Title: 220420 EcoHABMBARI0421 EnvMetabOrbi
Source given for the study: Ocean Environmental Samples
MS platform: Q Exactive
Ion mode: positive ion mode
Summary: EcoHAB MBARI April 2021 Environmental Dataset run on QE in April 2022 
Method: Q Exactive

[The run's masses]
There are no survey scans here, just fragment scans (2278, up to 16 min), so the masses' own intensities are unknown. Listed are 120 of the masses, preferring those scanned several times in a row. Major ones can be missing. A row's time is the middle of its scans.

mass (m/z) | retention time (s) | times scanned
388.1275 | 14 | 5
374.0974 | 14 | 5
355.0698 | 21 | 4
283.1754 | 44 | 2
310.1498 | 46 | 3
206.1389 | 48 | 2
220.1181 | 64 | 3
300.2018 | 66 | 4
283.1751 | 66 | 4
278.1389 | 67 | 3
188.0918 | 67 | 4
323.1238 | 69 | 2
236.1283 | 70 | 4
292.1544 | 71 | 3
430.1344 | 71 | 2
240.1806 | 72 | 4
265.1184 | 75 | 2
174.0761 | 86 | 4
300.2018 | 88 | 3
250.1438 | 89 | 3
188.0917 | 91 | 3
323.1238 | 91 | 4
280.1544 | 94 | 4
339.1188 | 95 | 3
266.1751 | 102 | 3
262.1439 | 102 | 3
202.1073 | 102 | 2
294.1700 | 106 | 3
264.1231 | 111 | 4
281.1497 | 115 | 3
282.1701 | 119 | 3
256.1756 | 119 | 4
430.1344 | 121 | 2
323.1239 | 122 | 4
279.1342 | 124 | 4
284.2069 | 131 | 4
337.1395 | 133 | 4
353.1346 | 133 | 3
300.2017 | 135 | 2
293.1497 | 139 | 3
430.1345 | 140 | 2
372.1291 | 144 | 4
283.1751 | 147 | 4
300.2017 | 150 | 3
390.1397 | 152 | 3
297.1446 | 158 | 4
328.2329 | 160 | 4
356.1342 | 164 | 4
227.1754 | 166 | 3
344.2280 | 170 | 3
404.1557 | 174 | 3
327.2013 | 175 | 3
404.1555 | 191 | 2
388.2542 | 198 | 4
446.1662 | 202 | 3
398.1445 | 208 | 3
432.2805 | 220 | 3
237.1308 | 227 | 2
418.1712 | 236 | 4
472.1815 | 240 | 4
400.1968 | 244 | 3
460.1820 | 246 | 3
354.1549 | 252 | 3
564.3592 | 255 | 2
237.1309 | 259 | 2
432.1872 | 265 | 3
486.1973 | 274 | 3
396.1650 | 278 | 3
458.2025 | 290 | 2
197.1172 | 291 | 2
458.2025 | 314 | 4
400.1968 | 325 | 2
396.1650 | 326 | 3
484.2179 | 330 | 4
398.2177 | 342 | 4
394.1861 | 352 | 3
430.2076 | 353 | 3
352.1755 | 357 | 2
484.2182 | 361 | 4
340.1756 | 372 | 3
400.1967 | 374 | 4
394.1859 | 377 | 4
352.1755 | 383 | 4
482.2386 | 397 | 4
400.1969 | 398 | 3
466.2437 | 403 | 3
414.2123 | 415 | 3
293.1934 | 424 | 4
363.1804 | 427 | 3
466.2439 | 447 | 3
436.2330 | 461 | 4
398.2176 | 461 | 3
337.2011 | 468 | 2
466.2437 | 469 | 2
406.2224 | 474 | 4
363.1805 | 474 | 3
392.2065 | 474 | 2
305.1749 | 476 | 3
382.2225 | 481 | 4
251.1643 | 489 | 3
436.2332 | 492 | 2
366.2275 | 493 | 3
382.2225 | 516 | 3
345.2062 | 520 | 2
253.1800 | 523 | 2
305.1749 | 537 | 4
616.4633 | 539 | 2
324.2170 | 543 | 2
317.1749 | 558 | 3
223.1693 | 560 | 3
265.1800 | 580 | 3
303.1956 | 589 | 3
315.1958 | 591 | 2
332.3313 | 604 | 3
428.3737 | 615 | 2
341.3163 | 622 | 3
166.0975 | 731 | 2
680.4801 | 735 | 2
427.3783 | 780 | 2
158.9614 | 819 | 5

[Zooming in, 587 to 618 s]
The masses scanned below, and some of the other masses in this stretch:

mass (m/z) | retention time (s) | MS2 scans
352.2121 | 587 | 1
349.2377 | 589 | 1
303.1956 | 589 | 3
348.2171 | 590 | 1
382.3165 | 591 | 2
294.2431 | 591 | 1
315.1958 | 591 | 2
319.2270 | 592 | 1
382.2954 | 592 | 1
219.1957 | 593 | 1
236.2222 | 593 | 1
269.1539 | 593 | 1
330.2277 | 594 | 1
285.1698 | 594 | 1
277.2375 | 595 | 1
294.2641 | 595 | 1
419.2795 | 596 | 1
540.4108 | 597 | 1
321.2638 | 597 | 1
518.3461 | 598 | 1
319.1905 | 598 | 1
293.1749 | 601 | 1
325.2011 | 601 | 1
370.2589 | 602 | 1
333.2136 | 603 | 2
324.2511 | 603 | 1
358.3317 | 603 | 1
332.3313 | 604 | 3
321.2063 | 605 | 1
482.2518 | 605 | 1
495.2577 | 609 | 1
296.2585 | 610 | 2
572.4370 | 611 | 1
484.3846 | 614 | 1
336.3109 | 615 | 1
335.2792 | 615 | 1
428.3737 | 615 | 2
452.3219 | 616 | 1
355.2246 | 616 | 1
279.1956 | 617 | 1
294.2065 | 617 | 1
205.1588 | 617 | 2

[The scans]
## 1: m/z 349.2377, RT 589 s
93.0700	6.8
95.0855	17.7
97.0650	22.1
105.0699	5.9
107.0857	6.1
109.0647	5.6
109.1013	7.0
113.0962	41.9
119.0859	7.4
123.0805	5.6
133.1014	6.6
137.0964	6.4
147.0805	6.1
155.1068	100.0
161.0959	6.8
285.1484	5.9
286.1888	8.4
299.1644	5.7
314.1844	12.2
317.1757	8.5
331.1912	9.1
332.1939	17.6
Ion C21H33O4+, likely [M+H]+ of C21H32O4; structure open.
Peak formulas, by exact mass: 93.0700: C7H9+; 95.0855: C7H11+; 97.0650: C6H9O+; 105.0699: C8H9+; 107.0857: C8H11+; 109.0647: C7H9O+; 109.1013: C8H13+; 113.0962: C7H13O+; 119.0859: C9H11+; 123.0805: C8H11O+; 133.1014: C10H13+; 137.0964: C9H13O+; 147.0805: C10H11O+; 155.1068: C9H15O2+ (loss of C12H18O2); 161.0959: C11H13O+ (loss of C10H20O3)

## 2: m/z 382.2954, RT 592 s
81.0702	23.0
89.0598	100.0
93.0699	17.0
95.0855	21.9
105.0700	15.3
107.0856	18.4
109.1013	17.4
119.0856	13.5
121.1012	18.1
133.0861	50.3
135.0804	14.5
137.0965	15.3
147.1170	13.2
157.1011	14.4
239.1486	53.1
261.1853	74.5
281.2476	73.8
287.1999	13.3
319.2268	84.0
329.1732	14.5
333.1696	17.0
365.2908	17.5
Tentative composition C22H40NO4+.
Peak formulas, by exact mass: 81.0702: C6H9+; 93.0699: C7H9+; 95.0855: C7H11+; 105.0700: C8H9+; 107.0856: C8H11+; 109.1013: C8H13+; 119.0856: C9H11+; 121.1012: C9H13+; 135.0804: C9H11O+; 137.0965: C9H13O+; 147.1170: C11H15+; 157.1011: C12H13+; 281.2476: C18H33O2+ (loss of C4H7NO2); 287.1999: C19H27O2+; 319.2268: C20H31O3+
Candidates for C22H36O4 [M+NH4]+, with the chance of each: CC(=O)OC(C)(C)C1CCC2(C)C=CC(C)CC(O)C=C(C)CC(O)C12, p=0.07; CC(=O)OC1CC(C)=CC(O)CC(C)C=CC2(C)CCC(C(C)(C)O)C12, p=0.03; Ciprostene (calcium salt), CCCCCC(O)C=CC1C(O)CC2(C)CC(=CCCCC(=O)O)CC12, p=0.03; not listed, p=0.87

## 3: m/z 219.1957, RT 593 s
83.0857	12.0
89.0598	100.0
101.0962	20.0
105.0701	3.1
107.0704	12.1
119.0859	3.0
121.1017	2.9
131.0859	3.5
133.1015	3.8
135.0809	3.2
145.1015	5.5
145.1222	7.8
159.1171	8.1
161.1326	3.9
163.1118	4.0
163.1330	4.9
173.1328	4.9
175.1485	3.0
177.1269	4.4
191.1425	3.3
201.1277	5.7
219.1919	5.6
[M+H]+ of C12H26O3; a weak lead is 1-[2-(2-butoxyethoxy)ethoxy]butane, CCCCOCCOCCOCCCC or something close to it.
Peak formulas, by exact mass: 83.0857: C6H11+; 101.0962: C6H13O+ (loss of C6H14O2); 107.0704: C4H11O3+ (loss of C8H16); 145.1222: C8H17O2+ (loss of C4H10O); 163.1330: C8H19O3+ (loss of C4H8)

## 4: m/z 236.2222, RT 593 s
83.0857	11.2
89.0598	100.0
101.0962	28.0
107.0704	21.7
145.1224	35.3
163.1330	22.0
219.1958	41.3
Appears at about the same time as scan 3, and together they fit one molecule, C12H26O3, as [M+H]+ there and [M+NH4]+ here. [M+NH4]+ of C12H26O3, probably 1-[2-(2-butoxyethoxy)ethoxy]butane, CCCCOCCOCCOCCCC.
Peak formulas, by exact mass: 83.0857: C6H11+; 101.0962: C6H13O+; 107.0704: C4H11O3+ (loss of C8H19N); 163.1330: C8H19O3+ (loss of C4H11N); 219.1958: C12H27O3+ (loss of NH3)
Candidates for C12H26O3 [M+NH4]+, with the chance of each: 1-[2-(2-butoxyethoxy)ethoxy]butane, CCCCOCCOCCOCCCC, p=0.80; not listed, p=0.20

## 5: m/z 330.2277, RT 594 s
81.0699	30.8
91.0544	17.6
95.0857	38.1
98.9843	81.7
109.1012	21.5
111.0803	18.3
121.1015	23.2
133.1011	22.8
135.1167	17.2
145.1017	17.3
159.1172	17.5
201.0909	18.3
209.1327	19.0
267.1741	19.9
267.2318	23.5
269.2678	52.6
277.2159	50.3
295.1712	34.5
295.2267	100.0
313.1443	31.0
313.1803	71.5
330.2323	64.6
Ion C17H32NO5+, likely [M+NH4]+ of C17H28O5; structure open.

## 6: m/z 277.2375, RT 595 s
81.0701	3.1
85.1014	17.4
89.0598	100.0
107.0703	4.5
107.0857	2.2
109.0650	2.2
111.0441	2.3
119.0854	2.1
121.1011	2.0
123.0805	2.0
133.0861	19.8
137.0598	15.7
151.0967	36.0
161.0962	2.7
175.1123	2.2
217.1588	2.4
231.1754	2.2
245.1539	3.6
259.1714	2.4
[M+H]+ of C15H32O4, probably 2-[2-(2-nonoxyethoxy)ethoxy]ethanol, CCCCCCCCCOCCOCCOCCO.
Peak formulas, by exact mass: 85.1014: C6H13+ (loss of C9H20O4); 107.0703: C4H11O3+ (loss of C11H22O); 151.0967: C6H15O4+ (loss of C9H18)
Candidates for C15H32O4 [M+H]+, with the chance of each: 2-[2-(2-nonoxyethoxy)ethoxy]ethanol, CCCCCCCCCOCCOCCOCCO, p=0.71; 2-[2-[2-(2-methyloctoxy)ethoxy]ethoxy]ethanol, CCCCCCC(C)COCCOCCOCCO, p=0.03; not listed, p=0.26

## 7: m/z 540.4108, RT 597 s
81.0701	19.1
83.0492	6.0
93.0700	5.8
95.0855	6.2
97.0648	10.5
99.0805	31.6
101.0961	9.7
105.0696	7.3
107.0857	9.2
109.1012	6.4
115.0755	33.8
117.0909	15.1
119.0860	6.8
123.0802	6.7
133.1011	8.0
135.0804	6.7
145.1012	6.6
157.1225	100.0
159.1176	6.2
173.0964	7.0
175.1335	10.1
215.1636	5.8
Ion C27H58NO9+, likely [M+NH4]+ of C27H54O9; structure open.
Peak formulas, by exact mass: 81.0701: C6H9+; 83.0492: C5H7O+; 93.0700: C7H9+; 95.0855: C7H11+; 97.0648: C6H9O+; 99.0805: C6H11O+; 101.0961: C6H13O+; 105.0696: C8H9+; 107.0857: C8H11+; 109.1012: C8H13+; 115.0755: C6H11O2+; 117.0909: C6H13O2+; 119.0860: C9H11+; 123.0802: C8H11O+; 133.1011: C10H13+; 135.0804: C9H11O+; 145.1012: C11H13+; 157.1225: C9H17O2+; 159.1176: C12H15+; 173.0964: C12H13O+; 175.1335: C9H19O3+; 215.1636: C12H23O3+
Candidates for C27H54O9 [M+NH4]+, with the chance of each: C=CCOCC(C)OCC(C)OCC(C)OCC(C)OCC(C)OCC(C)OCC(C)OCC(C)O (in silico), p=0.12; C=CCOC(C)COC(C)COC(C)COC(C)COC(C)COC(C)COC(C)COC(C)CO (in silico), p=0.03; not listed, p=0.85

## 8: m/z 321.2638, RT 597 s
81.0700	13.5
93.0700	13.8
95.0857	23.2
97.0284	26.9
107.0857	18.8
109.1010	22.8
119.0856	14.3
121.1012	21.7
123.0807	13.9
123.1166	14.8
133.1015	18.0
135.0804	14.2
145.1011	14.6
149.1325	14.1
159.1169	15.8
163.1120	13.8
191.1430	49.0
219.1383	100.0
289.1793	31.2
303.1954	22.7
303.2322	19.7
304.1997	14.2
Ion C17H37O5+, likely [M+H]+ of C17H36O5; structure open. Class: Organooxygen compounds. A better scan would help confirm this.
Peak formulas, by exact mass: 81.0700: C6H9+; 93.0700: C7H9+; 95.0857: C7H11+; 97.0284: C5H5O2+; 107.0857: C8H11+; 109.1010: C8H13+; 119.0856: C9H11+; 121.1012: C9H13+; 123.0807: C8H11O+; 123.1166: C9H15+; 133.1015: C10H13+; 135.0804: C9H11O+; 145.1011: C11H13+; 149.1325: C11H17+; 159.1169: C12H15+; 163.1120: C11H15O+
Candidates for C17H36O5 [M+H]+, with the chance of each: 2-[2-[2-(2-nonoxyethoxy)ethoxy]ethoxy]ethanol, CCCCCCCCCOCCOCCOCCOCCO, p=0.44; 2-[2-[2-[2-(7-methyloctoxy)ethoxy]ethoxy]ethoxy]ethanol, CC(C)CCCCCCOCCOCCOCCOCCO, p=0.04; 2-[2-[2-[2-(2-methyloctoxy)ethoxy]ethoxy]ethoxy]ethanol, CCCCCCC(C)COCCOCCOCCOCCO, p=0.03; 2-[2-[2-[2-(3-methyloctoxy)ethoxy]ethoxy]ethoxy]ethanol, CCCCCC(C)CCOCCOCCOCCOCCO, p=0.03; 2-[2-[2-[2-(6-methyloctoxy)ethoxy]ethoxy]ethoxy]ethanol, CCC(C)CCCCCOCCOCCOCCOCCO, p=0.03; not listed, p=0.43

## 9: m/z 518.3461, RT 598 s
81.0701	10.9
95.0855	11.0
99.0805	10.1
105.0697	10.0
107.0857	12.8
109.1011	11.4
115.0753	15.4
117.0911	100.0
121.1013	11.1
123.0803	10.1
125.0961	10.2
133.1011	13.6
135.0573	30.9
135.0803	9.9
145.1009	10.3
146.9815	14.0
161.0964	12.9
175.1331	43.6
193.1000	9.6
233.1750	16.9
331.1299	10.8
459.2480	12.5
Low-mass fragments fit 145.1009 C11H13+, 135.0803 C9H11O+, 133.1011 C10H13+, 125.0961 C8H13O+, 123.0803 C8H11O+, 121.1013 C9H13+, 117.0911 C6H13O2+, 115.0753 C6H11O2+, 109.1011 C8H13+, 107.0857 C8H11+, 105.0697 C8H9+, 99.0805 C6H11O+, 95.0855 C7H11+, 81.0701 C6H9+.

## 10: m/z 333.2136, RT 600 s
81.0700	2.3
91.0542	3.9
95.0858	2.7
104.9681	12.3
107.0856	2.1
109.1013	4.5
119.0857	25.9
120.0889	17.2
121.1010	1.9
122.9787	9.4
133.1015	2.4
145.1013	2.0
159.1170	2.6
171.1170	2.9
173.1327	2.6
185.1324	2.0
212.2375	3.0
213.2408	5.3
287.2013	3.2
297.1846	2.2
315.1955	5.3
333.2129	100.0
Low-mass fragments fit 133.1015 C10H13+, 121.1010 C9H13+, 119.0857 C9H11+, 109.1013 C8H13+, 107.0856 C8H11+, 95.0858 C7H11+, 91.0542 C7H7+, 81.0700 C6H9+. Often a marker: 91.0542 (benzyl or tropylium); isomers are possible.

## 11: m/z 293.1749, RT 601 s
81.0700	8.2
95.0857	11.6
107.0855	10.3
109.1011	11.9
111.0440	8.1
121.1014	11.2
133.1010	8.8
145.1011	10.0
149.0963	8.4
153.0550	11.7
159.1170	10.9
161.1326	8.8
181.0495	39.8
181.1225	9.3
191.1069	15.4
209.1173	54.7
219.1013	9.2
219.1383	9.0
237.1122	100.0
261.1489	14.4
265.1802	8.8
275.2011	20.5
Ion C17H25O4+, likely [M+H]+ of C17H24O4; structure open.
Peak formulas, by exact mass: 81.0700: C6H9+; 95.0857: C7H11+ (loss of C10H14O4); 107.0855: C8H11+ (loss of C9H14O4); 109.1011: C8H13+ (loss of C9H12O4); 111.0440: C6H7O2+ (loss of C11H18O2); 121.1014: C9H13+ (loss of C8H12O4); 133.1010: C10H13+ (loss of C7H12O4); 145.1011: C11H13+ (loss of C6H12O4); 149.0963: C10H13O+ (loss of C7H12O3); 153.0550: C8H9O3+ (loss of C9H16O); 159.1170: C12H15+ (loss of C5H10O4); 161.1326: C12H17+ (loss of C5H8O4); 181.0495: C9H9O4+ (loss of C8H16); 181.1225: C11H17O2+ (loss of C6H8O2); 191.1069: C12H15O2+ (loss of C5H10O2); 209.1173: C12H17O3+ (loss of C5H8O); 219.1013: C13H15O3+ (loss of C4H10O); 219.1383: C14H19O2+ (loss of C3H6O2); 237.1122: C13H17O4+ (loss of C4H8); 261.1489: C16H21O3+ (loss of CH4O); 265.1802: C16H25O3+ (loss of CO)

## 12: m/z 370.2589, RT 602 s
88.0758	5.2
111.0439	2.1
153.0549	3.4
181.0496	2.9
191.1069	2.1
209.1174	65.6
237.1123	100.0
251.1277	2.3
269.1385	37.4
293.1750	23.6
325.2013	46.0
Tentative composition C20H36NO5+.
Peak formulas, by exact mass: 209.1174: C12H17O3+ (loss of C8H19NO2); 269.1385: C14H21O5+ (loss of C6H15N); 293.1750: C17H25O4+; 325.2013: C18H29O5+ (loss of C2H7N)

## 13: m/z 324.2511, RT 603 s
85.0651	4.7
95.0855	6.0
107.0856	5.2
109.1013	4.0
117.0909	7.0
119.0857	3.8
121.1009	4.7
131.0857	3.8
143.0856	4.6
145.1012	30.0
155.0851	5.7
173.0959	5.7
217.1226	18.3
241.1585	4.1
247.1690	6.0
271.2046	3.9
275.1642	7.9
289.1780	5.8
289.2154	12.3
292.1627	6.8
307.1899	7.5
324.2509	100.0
Low-mass fragments fit 121.1009 C9H13+, 119.0857 C9H11+, 117.0909 C6H13O2+, 109.1013 C8H13+, 107.0856 C8H11+, 95.0855 C7H11+, 85.0651 C5H9O+.

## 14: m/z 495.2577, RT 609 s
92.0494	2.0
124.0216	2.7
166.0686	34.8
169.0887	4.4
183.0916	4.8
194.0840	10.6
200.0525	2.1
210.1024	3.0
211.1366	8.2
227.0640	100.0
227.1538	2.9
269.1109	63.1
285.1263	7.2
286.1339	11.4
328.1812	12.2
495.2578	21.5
Tentative composition C31H35N4S+.
Peak formulas, by exact mass: 166.0686: C9H12NS+; 183.0916: C12H11N2+; 194.0840: C13H10N2+•; 227.0640: C13H11N2S+; 269.1109: C16H17N2S+; 286.1339: C19H16N3+; 328.1812: C22H22N3+ (loss of C9H13NS); 495.2578: C31H35N4S+ precursor

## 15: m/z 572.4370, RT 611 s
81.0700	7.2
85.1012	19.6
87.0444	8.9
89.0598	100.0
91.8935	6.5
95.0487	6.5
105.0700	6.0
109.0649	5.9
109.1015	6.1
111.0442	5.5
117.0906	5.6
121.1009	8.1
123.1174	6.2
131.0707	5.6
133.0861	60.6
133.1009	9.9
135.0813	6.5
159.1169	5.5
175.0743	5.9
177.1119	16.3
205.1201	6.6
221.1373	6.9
Ion C28H62NO10+, likely [M+NH4]+ of C28H58O10; structure open.
Peak formulas, by exact mass: 81.0700: C6H9+; 85.1012: C6H13+; 87.0444: C4H7O2+; 89.0598: C4H9O2+; 95.0487: C6H7O+; 105.0700: C8H9+; 109.0649: C7H9O+; 109.1015: C8H13+; 111.0442: C6H7O2+; 117.0906: C6H13O2+; 121.1009: C9H13+; 123.1174: C9H15+; 131.0707: C6H11O3+; 133.0861: C6H13O3+; 133.1009: C10H13+; 135.0813: C9H11O+; 159.1169: C12H15+; 177.1119: C8H17O4+
Candidates for C28H58O10 [M+NH4]+, with the chance of each: CCCCCCCCCCOCCOCCOCCOCCOCCOCCOCCOCCOCCO, p=0.46; CC(C)CCCCCCCOCCOCCOCCOCCOCCOCCOCCOCCOCCO, p=0.05; not listed, p=0.49

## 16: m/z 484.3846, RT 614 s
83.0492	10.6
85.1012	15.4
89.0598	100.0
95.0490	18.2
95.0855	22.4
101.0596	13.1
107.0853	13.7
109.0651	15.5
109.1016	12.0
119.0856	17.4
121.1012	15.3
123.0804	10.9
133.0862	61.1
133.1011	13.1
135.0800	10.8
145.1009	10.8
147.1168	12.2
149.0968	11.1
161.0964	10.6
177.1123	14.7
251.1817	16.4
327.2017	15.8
Ion C24H54NO8+, likely [M+NH4]+ of C24H50O8; structure open. A better scan would help confirm this.
Peak formulas, by exact mass: 83.0492: C5H7O+; 85.1012: C6H13+; 89.0598: C4H9O2+; 95.0490: C6H7O+; 95.0855: C7H11+; 101.0596: C5H9O2+; 107.0853: C8H11+; 109.0651: C7H9O+; 109.1016: C8H13+; 119.0856: C9H11+; 121.1012: C9H13+; 123.0804: C8H11O+; 133.0862: C6H13O3+; 133.1011: C10H13+; 135.0800: C9H11O+; 145.1009: C11H13+; 147.1168: C11H15+; 149.0968: C10H13O+; 161.0964: C11H13O+; 177.1123: C8H17O4+; 327.2017: C14H31O8+ (loss of C10H23N)
Candidates for C24H50O8 [M+NH4]+, with the chance of each: CCCCCCCCCCOCCOCCOCCOCCOCCOCCOCCO, p=0.45; not listed, p=0.55

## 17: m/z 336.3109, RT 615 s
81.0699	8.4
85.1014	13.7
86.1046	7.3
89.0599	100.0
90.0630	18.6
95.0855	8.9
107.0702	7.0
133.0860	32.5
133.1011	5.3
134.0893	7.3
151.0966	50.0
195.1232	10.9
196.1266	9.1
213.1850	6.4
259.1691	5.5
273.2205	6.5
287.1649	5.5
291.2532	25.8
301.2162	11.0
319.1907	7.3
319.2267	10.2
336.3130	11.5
[M+NH4]+ of C18H38O4; probably Triethylene Glycol Monododecyl Ether, CCCCCCCCCCCCOCCOCCOCCO or a near isomer.
Peak formulas, by exact mass: 81.0699: C6H9+; 85.1014: C6H13+; 95.0855: C7H11+; 107.0702: C4H11O3+; 133.1011: C10H13+; 151.0966: C6H15O4+ (loss of C12H27N); 291.2532: C16H35O4+ (loss of C2H7N); 336.3130: C18H42NO4+ precursor
Candidates for C18H38O4 [M+NH4]+, with the chance of each: Triethylene Glycol Monododecyl Ether, CCCCCCCCCCCCOCCOCCOCCO, p=0.43; not listed, p=0.57

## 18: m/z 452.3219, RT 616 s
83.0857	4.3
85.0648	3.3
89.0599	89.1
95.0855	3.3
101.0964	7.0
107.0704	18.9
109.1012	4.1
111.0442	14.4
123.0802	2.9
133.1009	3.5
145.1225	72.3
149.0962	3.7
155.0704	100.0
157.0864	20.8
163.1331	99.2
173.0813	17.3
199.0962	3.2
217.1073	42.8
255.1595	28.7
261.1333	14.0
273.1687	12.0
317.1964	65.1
[M+NH4]+ of C22H42O8; best candidate, uncertain: Bis[2-(2-butoxyethoxy)ethyl] hexandioate, CCCCOCCOCCOC(=O)CCCCC(=O)OCCOCCOCCCC.
Peak formulas, by exact mass: 83.0857: C6H11+; 89.0599: C4H9O2+; 101.0964: C6H13O+; 107.0704: C4H11O3+; 109.1012: C8H13+; 111.0442: C6H7O2+; 145.1225: C8H17O2+; 155.0704: C8H11O3+; 157.0864: C8H13O3+; 163.1331: C8H19O3+; 173.0813: C8H13O4+; 217.1073: C10H17O5+
Candidates for C22H42O8 [M+NH4]+, with the chance of each: Bis[2-(2-butoxyethoxy)ethyl] hexandioate, CCCCOCCOCCOC(=O)CCCCC(=O)OCCOCCOCCCC, p=0.70; bis[2-(2-butoxyethoxy)ethyl] 2-propylpropanedioate, CCCCOCCOCCOC(=O)C(CCC)C(=O)OCCOCCOCCCC, p=0.03; not listed, p=0.27

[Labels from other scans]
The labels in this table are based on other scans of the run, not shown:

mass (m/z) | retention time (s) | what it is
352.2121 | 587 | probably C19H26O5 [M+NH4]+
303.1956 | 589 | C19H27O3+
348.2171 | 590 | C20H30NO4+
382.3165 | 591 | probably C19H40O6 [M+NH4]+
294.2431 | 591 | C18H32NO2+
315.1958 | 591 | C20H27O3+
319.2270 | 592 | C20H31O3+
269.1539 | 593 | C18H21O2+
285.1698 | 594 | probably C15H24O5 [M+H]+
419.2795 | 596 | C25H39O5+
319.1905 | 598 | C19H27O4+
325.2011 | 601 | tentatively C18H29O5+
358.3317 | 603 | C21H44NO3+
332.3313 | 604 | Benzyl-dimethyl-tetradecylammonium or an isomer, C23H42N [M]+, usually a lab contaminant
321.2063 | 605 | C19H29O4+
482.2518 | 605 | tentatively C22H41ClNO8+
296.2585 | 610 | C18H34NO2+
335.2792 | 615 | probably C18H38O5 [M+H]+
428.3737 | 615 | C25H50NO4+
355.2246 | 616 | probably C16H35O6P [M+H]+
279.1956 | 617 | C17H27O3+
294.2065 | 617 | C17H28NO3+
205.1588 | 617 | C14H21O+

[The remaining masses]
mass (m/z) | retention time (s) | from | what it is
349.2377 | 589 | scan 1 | probably C21H32O4 [M+H]+
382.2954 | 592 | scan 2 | tentatively C22H40NO4+
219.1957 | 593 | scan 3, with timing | probably [M+H]+ of the molecule that gives 236.2222 (likely 1-[2-(2-butoxyethoxy)ethoxy]butane), usually a lab contaminant
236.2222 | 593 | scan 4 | likely 1-[2-(2-butoxyethoxy)ethoxy]butane, C12H26O3 [M+NH4]+, usually a lab contaminant
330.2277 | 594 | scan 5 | probably C17H28O5 [M+NH4]+
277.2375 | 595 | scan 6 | likely 2-[2-(2-nonoxyethoxy)ethoxy]ethanol, C15H32O4 [M+H]+, usually a lab contaminant
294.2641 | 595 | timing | probably [M+NH4]+ of the molecule that gives 277.2375 (likely 2-[2-(2-nonoxyethoxy)ethoxy]ethanol), usually a lab contaminant
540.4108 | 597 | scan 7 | probably C27H54O9 [M+NH4]+
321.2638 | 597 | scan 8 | probably C17H36O5 [M+H]+
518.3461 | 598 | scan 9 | unassigned
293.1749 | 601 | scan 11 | probably C17H24O4 [M+H]+
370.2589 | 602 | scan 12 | tentatively C20H36NO5+
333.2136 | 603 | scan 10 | unassigned
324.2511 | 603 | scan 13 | unassigned
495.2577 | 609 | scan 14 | tentatively C31H35N4S+
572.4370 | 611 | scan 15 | probably C28H58O10 [M+NH4]+
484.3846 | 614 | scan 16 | probably C24H50O8 [M+NH4]+
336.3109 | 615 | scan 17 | likely Triethylene Glycol Monododecyl Ether or an isomer, C18H38O4 [M+NH4]+, usually a lab contaminant
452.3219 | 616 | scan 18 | tentatively Bis[2-(2-butoxyethoxy)ethyl] hexandioate, C22H42O8 [M+NH4]+, usually a lab contaminant

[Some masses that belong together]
- At 593 s, 2 masses probably come from one molecule, likely 1-[2-(2-butoxyethoxy)ethoxy]butane (C12H26O3), usually a lab contaminant: 236.2222 [M+NH4]+ and 219.1957 [M+H]+.
- At 595 s, 2 masses probably come from one molecule, likely 2-[2-(2-nonoxyethoxy)ethoxy]ethanol (C15H32O4), usually a lab contaminant: 277.2375 [M+H]+ and 294.2641 [M+NH4]+.